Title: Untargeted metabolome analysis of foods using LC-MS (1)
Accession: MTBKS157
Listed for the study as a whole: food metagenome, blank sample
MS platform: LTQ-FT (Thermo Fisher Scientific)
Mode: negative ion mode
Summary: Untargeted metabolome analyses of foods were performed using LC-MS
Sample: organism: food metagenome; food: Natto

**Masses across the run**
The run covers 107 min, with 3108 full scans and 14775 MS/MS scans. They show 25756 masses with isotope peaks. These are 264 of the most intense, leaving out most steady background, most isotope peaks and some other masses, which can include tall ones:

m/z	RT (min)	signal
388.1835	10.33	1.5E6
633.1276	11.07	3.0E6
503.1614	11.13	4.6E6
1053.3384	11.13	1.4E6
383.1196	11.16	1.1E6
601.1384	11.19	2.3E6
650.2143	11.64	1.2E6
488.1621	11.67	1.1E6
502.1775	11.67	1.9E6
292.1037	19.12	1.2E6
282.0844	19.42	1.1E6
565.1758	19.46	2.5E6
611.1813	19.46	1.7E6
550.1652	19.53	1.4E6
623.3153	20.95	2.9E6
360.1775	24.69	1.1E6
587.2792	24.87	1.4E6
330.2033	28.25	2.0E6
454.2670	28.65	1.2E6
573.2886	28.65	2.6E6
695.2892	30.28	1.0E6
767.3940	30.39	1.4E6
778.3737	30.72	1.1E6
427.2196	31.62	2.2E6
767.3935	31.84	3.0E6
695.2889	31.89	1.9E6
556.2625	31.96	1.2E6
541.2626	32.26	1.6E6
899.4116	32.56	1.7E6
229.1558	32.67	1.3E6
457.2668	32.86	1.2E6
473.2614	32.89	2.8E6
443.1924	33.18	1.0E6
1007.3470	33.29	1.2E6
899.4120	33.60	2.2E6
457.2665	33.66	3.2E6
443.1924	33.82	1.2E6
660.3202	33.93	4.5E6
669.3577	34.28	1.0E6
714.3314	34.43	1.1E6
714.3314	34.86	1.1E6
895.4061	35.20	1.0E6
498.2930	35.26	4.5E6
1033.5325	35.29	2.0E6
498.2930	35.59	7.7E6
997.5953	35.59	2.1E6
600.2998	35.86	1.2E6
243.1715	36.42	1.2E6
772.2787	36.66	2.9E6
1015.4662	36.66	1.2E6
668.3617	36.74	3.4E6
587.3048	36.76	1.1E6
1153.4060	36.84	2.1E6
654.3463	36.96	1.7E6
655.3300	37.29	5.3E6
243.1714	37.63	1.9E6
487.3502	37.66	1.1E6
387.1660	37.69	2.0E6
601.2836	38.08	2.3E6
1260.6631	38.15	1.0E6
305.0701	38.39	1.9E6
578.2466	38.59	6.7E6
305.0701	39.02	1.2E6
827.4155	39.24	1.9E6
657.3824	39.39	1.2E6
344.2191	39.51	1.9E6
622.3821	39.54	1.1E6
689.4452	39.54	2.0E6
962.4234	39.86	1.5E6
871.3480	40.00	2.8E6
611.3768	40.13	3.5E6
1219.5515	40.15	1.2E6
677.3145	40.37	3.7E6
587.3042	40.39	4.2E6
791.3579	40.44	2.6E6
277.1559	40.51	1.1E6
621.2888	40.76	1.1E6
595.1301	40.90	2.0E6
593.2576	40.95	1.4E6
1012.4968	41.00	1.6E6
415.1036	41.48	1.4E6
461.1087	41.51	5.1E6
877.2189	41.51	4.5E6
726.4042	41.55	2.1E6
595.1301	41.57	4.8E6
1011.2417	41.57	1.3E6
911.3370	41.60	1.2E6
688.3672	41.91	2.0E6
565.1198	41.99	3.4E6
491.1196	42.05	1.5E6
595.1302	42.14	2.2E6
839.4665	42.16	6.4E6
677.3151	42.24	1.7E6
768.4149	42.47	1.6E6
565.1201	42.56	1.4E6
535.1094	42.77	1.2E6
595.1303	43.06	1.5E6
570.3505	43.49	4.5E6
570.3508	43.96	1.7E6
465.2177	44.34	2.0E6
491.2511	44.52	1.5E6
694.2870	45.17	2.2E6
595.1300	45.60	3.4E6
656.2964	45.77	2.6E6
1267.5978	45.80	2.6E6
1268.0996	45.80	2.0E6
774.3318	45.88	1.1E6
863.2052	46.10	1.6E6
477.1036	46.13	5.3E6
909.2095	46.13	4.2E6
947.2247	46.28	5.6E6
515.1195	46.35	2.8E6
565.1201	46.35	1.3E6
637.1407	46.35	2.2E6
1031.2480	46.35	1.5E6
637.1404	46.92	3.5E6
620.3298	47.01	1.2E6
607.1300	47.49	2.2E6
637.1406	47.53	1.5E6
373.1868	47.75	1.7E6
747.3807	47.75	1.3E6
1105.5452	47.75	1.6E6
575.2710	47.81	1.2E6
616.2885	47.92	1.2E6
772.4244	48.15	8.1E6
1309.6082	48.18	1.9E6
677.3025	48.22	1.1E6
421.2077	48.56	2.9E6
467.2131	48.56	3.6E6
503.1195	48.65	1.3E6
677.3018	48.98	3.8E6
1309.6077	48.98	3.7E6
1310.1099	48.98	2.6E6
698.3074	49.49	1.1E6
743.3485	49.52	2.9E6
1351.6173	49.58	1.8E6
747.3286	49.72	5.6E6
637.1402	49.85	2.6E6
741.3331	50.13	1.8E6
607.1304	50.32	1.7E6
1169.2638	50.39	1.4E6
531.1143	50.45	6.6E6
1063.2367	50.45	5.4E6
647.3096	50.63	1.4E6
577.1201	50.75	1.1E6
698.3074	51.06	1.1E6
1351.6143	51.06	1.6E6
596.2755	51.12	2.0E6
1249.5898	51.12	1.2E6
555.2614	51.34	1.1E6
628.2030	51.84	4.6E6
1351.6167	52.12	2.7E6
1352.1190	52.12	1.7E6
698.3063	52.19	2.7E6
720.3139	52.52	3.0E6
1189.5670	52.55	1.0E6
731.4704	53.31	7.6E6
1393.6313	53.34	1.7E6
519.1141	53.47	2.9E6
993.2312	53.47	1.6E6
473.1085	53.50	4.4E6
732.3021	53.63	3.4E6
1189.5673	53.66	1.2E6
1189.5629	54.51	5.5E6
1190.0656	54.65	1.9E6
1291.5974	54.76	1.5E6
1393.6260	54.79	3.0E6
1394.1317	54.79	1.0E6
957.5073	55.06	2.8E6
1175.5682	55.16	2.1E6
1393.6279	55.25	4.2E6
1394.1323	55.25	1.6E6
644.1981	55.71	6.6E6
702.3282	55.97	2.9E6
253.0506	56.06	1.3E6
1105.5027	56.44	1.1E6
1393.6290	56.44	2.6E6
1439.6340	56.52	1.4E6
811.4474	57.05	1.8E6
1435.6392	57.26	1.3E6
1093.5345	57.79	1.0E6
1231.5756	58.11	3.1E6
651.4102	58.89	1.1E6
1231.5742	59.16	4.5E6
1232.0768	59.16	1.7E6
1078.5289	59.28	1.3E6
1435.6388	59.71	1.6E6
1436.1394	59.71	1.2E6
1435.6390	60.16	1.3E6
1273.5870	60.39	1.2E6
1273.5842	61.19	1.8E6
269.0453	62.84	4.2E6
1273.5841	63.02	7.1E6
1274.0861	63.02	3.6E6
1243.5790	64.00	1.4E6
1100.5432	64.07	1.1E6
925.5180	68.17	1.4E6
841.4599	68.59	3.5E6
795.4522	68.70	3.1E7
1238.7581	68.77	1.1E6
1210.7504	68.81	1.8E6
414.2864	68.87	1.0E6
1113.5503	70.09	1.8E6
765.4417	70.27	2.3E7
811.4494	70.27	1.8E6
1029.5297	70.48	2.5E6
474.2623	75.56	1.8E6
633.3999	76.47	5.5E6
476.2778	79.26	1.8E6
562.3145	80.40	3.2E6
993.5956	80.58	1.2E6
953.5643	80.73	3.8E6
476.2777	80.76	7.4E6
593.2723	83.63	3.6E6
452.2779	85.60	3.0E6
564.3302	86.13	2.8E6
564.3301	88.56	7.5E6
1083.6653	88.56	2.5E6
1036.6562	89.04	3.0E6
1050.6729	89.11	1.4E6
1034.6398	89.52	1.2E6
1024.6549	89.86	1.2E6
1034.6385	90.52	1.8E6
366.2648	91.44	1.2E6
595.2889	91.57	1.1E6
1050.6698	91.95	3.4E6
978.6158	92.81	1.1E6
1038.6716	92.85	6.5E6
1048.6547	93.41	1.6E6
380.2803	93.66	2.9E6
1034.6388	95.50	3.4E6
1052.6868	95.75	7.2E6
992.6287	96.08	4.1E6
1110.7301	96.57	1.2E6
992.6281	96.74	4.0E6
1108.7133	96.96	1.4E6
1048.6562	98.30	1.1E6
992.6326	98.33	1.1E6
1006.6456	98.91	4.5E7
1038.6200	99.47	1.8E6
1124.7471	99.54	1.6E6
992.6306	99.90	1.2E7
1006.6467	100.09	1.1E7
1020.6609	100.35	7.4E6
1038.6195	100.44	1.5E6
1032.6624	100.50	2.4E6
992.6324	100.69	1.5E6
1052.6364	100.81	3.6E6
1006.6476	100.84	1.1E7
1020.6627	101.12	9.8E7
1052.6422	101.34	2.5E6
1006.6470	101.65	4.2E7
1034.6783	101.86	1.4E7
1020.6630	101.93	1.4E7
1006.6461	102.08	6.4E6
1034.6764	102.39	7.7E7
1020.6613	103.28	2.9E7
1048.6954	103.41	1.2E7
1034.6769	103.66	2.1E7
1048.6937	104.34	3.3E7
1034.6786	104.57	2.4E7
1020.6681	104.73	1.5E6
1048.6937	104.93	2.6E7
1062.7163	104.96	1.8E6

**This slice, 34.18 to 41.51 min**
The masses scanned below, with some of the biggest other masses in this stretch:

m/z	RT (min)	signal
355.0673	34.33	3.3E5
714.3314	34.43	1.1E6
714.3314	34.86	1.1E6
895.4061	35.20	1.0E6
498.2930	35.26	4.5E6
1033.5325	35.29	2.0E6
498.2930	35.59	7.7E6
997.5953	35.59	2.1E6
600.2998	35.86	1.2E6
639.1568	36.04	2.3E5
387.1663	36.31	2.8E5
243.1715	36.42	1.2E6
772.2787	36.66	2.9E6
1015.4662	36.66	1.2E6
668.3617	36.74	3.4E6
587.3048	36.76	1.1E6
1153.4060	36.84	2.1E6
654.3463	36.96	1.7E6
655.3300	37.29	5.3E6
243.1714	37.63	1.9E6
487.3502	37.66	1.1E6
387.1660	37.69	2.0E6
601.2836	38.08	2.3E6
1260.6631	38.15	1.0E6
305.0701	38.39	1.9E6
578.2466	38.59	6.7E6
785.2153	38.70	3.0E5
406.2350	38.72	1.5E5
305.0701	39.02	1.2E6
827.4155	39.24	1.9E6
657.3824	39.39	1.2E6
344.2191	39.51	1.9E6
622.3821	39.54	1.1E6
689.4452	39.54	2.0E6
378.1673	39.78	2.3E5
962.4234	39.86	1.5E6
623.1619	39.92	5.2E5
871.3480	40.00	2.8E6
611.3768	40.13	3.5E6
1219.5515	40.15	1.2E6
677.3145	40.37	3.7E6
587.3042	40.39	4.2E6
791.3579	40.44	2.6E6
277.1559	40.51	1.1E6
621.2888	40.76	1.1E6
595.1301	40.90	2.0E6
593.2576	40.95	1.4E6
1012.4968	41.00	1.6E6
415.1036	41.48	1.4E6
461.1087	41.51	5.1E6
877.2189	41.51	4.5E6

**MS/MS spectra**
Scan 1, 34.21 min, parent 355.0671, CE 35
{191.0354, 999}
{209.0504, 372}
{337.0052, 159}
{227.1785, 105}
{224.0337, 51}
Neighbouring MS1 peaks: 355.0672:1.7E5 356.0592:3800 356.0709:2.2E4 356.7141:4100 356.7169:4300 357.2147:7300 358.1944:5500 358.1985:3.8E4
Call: Ion formula probably C15H15O10-. Estimated probability 0.59.
Annotated peaks: 191.0354 C10H7O4-

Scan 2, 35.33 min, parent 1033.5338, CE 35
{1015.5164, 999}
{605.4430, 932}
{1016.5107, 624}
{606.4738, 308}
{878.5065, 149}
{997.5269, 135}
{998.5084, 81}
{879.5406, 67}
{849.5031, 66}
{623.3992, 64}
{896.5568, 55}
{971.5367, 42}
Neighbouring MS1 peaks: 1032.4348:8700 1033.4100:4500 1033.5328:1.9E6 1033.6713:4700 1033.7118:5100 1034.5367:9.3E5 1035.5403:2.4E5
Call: Ion formula probably C51H73N10O13-. Estimated probability 0.57.
Chance of each structure for C51H74N10O13 [M-H]-: 0.12 [DMAdda5]MC-(H4)YR, C=C1C(=O)NC(C)C(=O)NC(CC2C=CC(O)CC2)C(=O)NC(C(=O)O)C(C)C(=O)NC(CCCNC(=N)N)C(=O)NC(C=CC(C)=CC(C)C(O)Cc2ccccc2)C(C)C(=O)NC(C(=O)O)CCC(=O)N1C; 0.08 C=C1NC(=O)CCC(C(=O)O)NC(=O)C(C)C(C=CC(C)=CC(C)C(Cc2ccccc2)OC)NC(=O)C(CCCNC(=N)N)NC(=O)C(C)C(C(=O)O)NC(=O)C(CC2C=CC(O)CC2)NC(=O)C(C)NC1=O; 0.07 C=C1C(O)=NC(C)C(O)=NC(CC2C=CC(O)CC2)C(O)=NC(C(=O)O)CC(O)=NC(CCCNC(=N)N)C(O)=NC(C=CC(C)=CC(C)C(Cc2ccccc2)OC)C(C)C(O)=NC(C(=O)O)CCC(=O)N1C; 0.06 [dm(1)Adda5]MC-(H4)YR (isomer 1), C=C1C(=O)NC(C)C(=O)NC(CC2C=CC(O)CC2)C(=O)NC(C(=O)O)C(C)C(=O)NC(CCCNC(=N)N)C(=O)NC(C=CC(C)=CCC(Cc2ccccc2)OC)C(C)C(=O)NC(C(=O)O)CCC(=O)N1C; 0.03 [dm(1)Adda5]MC-(H4)YR (isomer 2), C=C1C(=O)NC(C)C(=O)NC(CC2C=CC(O)CC2)C(=O)NC(C(=O)O)C(C)C(=O)NC(CCCNC(=N)N)C(=O)NC(C=CC=CC(C)C(Cc2ccccc2)OC)C(C)C(=O)NC(C(=O)O)CCC(=O)N1C; 0.64 none of these
Annotated peaks: 971.5367 C50H71N10O10-; 998.5084 C51H68N9O12-; 1015.5164 C51H71N10O12-; 1016.5107 C51H70N9O13-

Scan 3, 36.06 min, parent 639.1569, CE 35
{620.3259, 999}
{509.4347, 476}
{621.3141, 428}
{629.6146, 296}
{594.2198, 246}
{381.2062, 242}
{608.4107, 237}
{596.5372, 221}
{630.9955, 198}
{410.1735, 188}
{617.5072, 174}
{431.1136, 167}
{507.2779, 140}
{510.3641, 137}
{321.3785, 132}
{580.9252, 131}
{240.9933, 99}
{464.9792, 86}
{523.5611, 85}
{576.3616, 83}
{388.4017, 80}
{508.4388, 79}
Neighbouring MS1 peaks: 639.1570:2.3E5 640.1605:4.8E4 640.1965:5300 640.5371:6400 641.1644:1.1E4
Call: Ion formula probably C28H31O17-. Some main peaks are unassigned, so the spectrum may be mixed.

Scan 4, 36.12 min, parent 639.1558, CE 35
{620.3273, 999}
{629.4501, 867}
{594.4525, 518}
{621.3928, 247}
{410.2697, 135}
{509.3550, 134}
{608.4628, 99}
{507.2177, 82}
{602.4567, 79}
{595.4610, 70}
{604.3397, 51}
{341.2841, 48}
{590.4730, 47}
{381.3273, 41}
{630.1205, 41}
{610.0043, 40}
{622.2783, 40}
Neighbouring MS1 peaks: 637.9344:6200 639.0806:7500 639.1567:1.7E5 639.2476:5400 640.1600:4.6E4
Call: Ion formula probably C28H31O17-. Some main peaks are unassigned, so the spectrum may be mixed.

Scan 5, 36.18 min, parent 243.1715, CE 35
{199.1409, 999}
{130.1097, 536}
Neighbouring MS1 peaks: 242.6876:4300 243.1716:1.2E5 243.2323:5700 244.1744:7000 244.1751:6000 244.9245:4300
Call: Ion formula probably C12H23N2O3-. This scan alone may not settle the call. Some main peaks are unassigned, so the spectrum may be mixed.

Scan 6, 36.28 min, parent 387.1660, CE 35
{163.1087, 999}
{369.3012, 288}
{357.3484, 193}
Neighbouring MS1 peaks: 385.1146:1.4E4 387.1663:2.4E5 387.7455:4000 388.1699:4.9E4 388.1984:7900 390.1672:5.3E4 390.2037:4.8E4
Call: Ion formula probably C18H27O9-. Some main peaks are unassigned, so the spectrum may be mixed.

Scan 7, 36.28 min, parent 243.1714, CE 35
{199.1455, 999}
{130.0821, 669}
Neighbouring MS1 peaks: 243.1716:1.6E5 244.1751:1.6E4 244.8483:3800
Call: Ion formula probably C12H23N2O3-. Estimated probability 0.71.
Chance of each structure for C12H24N2O3 [M-H]-: 0.14 N-(6-aminohexanoyl)-6-aminohexanoic acid, NCCCCCC(=O)NCCCCCC(=O)O; 0.86 none of these
Annotated peaks: 199.1455 C10H19N2O2-

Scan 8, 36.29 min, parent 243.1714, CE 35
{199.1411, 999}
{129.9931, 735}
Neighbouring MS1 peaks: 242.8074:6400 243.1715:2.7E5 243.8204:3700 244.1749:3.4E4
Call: Ion formula probably C12H23N2O3-. This scan alone may not settle the call. Some main peaks are unassigned, so the spectrum may be mixed.

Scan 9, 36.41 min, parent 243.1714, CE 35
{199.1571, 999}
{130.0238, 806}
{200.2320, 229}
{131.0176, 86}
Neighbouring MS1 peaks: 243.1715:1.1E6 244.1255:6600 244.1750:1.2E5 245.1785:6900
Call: Ion formula probably C12H23N2O3-. This scan alone may not settle the call. Some main peaks are unassigned, so the spectrum may be mixed.

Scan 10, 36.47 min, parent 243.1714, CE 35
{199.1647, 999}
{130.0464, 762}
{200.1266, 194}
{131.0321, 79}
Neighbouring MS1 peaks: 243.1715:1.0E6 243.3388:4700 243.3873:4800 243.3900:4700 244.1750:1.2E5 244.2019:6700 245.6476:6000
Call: Ion formula probably C12H23N2O3-. This scan alone may not settle the call. Some main peaks are unassigned, so the spectrum may be mixed.

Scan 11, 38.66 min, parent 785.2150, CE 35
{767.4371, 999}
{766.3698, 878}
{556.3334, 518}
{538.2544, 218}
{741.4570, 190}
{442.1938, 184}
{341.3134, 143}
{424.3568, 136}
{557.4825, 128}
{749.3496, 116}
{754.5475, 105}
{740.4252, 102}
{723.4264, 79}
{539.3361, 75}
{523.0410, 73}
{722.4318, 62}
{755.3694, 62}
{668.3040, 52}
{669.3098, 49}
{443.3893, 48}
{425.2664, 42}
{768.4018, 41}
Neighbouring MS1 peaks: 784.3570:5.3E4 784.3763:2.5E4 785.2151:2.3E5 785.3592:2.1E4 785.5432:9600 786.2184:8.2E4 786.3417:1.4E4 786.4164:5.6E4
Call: Ion formula probably C34H41O21-. Some main peaks are unassigned, so the spectrum may be mixed.

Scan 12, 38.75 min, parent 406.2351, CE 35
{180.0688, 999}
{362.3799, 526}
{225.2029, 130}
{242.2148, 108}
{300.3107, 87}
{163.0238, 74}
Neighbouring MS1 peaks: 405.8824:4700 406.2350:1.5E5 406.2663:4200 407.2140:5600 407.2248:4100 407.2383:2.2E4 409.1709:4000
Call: Tentatively Leu-Leu-Tyr, CC(C)CC(N)C(=O)NC(CC(C)C)C(=O)NC(Cc1ccc(O)cc1)C(=O)O or a related isomer (C21H33N3O5, [M-H]-). Estimated probability 0.51.
Annotated peaks: 242.2148 C14H28NO2-

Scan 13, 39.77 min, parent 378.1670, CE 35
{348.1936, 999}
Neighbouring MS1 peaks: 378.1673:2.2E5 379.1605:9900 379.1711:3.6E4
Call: Ion formula probably C18H24N3O6-. Some main peaks are unassigned, so the spectrum may be mixed.

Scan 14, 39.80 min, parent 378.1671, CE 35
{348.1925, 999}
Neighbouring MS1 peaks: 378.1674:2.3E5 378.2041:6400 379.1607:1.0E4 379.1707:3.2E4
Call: Ion formula probably C18H24N3O6-. Some main peaks are unassigned, so the spectrum may be mixed.

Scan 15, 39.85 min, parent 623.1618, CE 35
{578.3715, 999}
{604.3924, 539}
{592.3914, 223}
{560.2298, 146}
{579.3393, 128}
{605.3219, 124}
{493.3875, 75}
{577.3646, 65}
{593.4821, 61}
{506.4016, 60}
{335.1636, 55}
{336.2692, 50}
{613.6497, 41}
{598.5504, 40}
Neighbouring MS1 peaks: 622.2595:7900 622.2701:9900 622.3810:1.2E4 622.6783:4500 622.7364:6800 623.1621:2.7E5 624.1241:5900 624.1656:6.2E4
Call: Ion formula probably C28H31O16-. Some main peaks are unassigned, so the spectrum may be mixed.

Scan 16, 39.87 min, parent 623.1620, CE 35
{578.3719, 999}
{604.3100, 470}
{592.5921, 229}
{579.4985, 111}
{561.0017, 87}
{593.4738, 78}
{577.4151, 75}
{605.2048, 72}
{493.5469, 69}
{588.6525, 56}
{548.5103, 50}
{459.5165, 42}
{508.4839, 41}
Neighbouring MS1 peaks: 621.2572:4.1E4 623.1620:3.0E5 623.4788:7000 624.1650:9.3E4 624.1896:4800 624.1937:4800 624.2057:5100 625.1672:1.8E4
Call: Ion formula probably C28H31O16-. Some main peaks are unassigned, so the spectrum may be mixed.

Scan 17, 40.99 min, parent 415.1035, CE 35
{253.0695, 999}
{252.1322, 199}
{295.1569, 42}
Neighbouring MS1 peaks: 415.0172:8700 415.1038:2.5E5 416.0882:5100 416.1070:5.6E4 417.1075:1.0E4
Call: Ion formula probably C21H19O9-. This scan alone may not settle the call. Estimated probability 0.75.
Annotated peaks: 253.0695 C12H13O6-

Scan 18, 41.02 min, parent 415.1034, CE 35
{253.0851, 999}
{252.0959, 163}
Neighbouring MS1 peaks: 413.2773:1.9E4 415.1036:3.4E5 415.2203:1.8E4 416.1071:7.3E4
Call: Ion formula probably C21H19O9-. This scan alone may not settle the call. Estimated probability 0.75.
Annotated peaks: 253.0851 C16H13O3-

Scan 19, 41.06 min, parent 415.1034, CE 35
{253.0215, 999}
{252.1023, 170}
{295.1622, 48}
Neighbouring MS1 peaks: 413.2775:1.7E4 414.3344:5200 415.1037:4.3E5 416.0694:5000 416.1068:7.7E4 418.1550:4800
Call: Ion formula probably C21H19O9-. This scan alone may not settle the call. Some main peaks are unassigned, so the spectrum may be mixed.

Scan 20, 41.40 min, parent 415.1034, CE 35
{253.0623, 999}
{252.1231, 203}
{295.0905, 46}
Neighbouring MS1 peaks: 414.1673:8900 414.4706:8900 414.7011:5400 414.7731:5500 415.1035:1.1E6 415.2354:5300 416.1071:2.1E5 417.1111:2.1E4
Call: Ion formula probably C21H19O9-. Another ion of the same compound would help confirm this. Some main peaks are unassigned, so the spectrum may be mixed.

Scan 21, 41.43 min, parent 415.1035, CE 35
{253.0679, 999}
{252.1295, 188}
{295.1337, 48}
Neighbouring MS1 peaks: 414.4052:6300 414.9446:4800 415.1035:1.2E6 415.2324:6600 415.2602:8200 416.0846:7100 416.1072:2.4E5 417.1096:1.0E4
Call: Likely formula C21H20O9 ([M-H]-, ion C21H19O9-). Another ion of the same compound would help confirm this. Estimated probability 0.78.

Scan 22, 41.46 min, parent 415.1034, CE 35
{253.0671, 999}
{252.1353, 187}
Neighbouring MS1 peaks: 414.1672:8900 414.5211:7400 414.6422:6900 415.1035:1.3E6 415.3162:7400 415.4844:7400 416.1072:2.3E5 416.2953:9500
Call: Likely formula C21H20O9 ([M-H]-, ion C21H19O9-). Another ion of the same compound would help confirm this. Estimated probability 0.79.

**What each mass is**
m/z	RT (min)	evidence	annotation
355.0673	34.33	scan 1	tentatively C15H15O10-
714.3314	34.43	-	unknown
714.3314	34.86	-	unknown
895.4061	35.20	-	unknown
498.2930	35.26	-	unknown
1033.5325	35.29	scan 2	tentatively C51H73N10O13-
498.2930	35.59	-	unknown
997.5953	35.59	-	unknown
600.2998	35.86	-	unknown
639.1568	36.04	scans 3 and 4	tentatively C28H31O17- (the spectrum may be mixed)
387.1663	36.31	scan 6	tentatively C18H27O9- (the spectrum may be mixed)
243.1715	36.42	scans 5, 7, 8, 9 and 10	tentatively C12H23N2O3- (the spectrum may be mixed)
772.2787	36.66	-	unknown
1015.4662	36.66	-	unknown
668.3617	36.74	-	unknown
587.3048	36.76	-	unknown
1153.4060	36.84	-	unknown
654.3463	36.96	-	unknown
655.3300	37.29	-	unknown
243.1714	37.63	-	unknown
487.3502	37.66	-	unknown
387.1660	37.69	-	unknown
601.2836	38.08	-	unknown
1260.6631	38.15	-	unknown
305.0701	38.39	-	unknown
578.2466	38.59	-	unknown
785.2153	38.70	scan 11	tentatively C34H41O21- (the spectrum may be mixed)
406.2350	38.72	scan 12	tentatively Leu-Leu-Tyr or an isomer, C21H33N3O5 [M-H]-
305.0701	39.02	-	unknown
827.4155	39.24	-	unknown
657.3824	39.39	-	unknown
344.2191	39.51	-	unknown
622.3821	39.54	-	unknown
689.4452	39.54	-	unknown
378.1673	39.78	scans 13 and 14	tentatively C18H24N3O6- (the spectrum may be mixed)
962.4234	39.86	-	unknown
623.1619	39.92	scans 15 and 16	tentatively C28H31O16- (the spectrum may be mixed)
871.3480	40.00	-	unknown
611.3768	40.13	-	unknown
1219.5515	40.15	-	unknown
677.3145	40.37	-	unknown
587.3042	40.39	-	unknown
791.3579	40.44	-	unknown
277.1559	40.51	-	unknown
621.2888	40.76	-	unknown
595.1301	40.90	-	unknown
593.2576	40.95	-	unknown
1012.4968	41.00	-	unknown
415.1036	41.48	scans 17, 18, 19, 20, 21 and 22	probably C21H20O9 [M-H]-
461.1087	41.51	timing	probably [M+HCOO]- of the molecule that gives 415.1036 (C21H20O9)
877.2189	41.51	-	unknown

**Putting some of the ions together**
- At 41.48 min, 2 masses probably come from one molecule, C21H20O9: 415.1036 [M-H]- and 461.1087 [M+HCOO]-.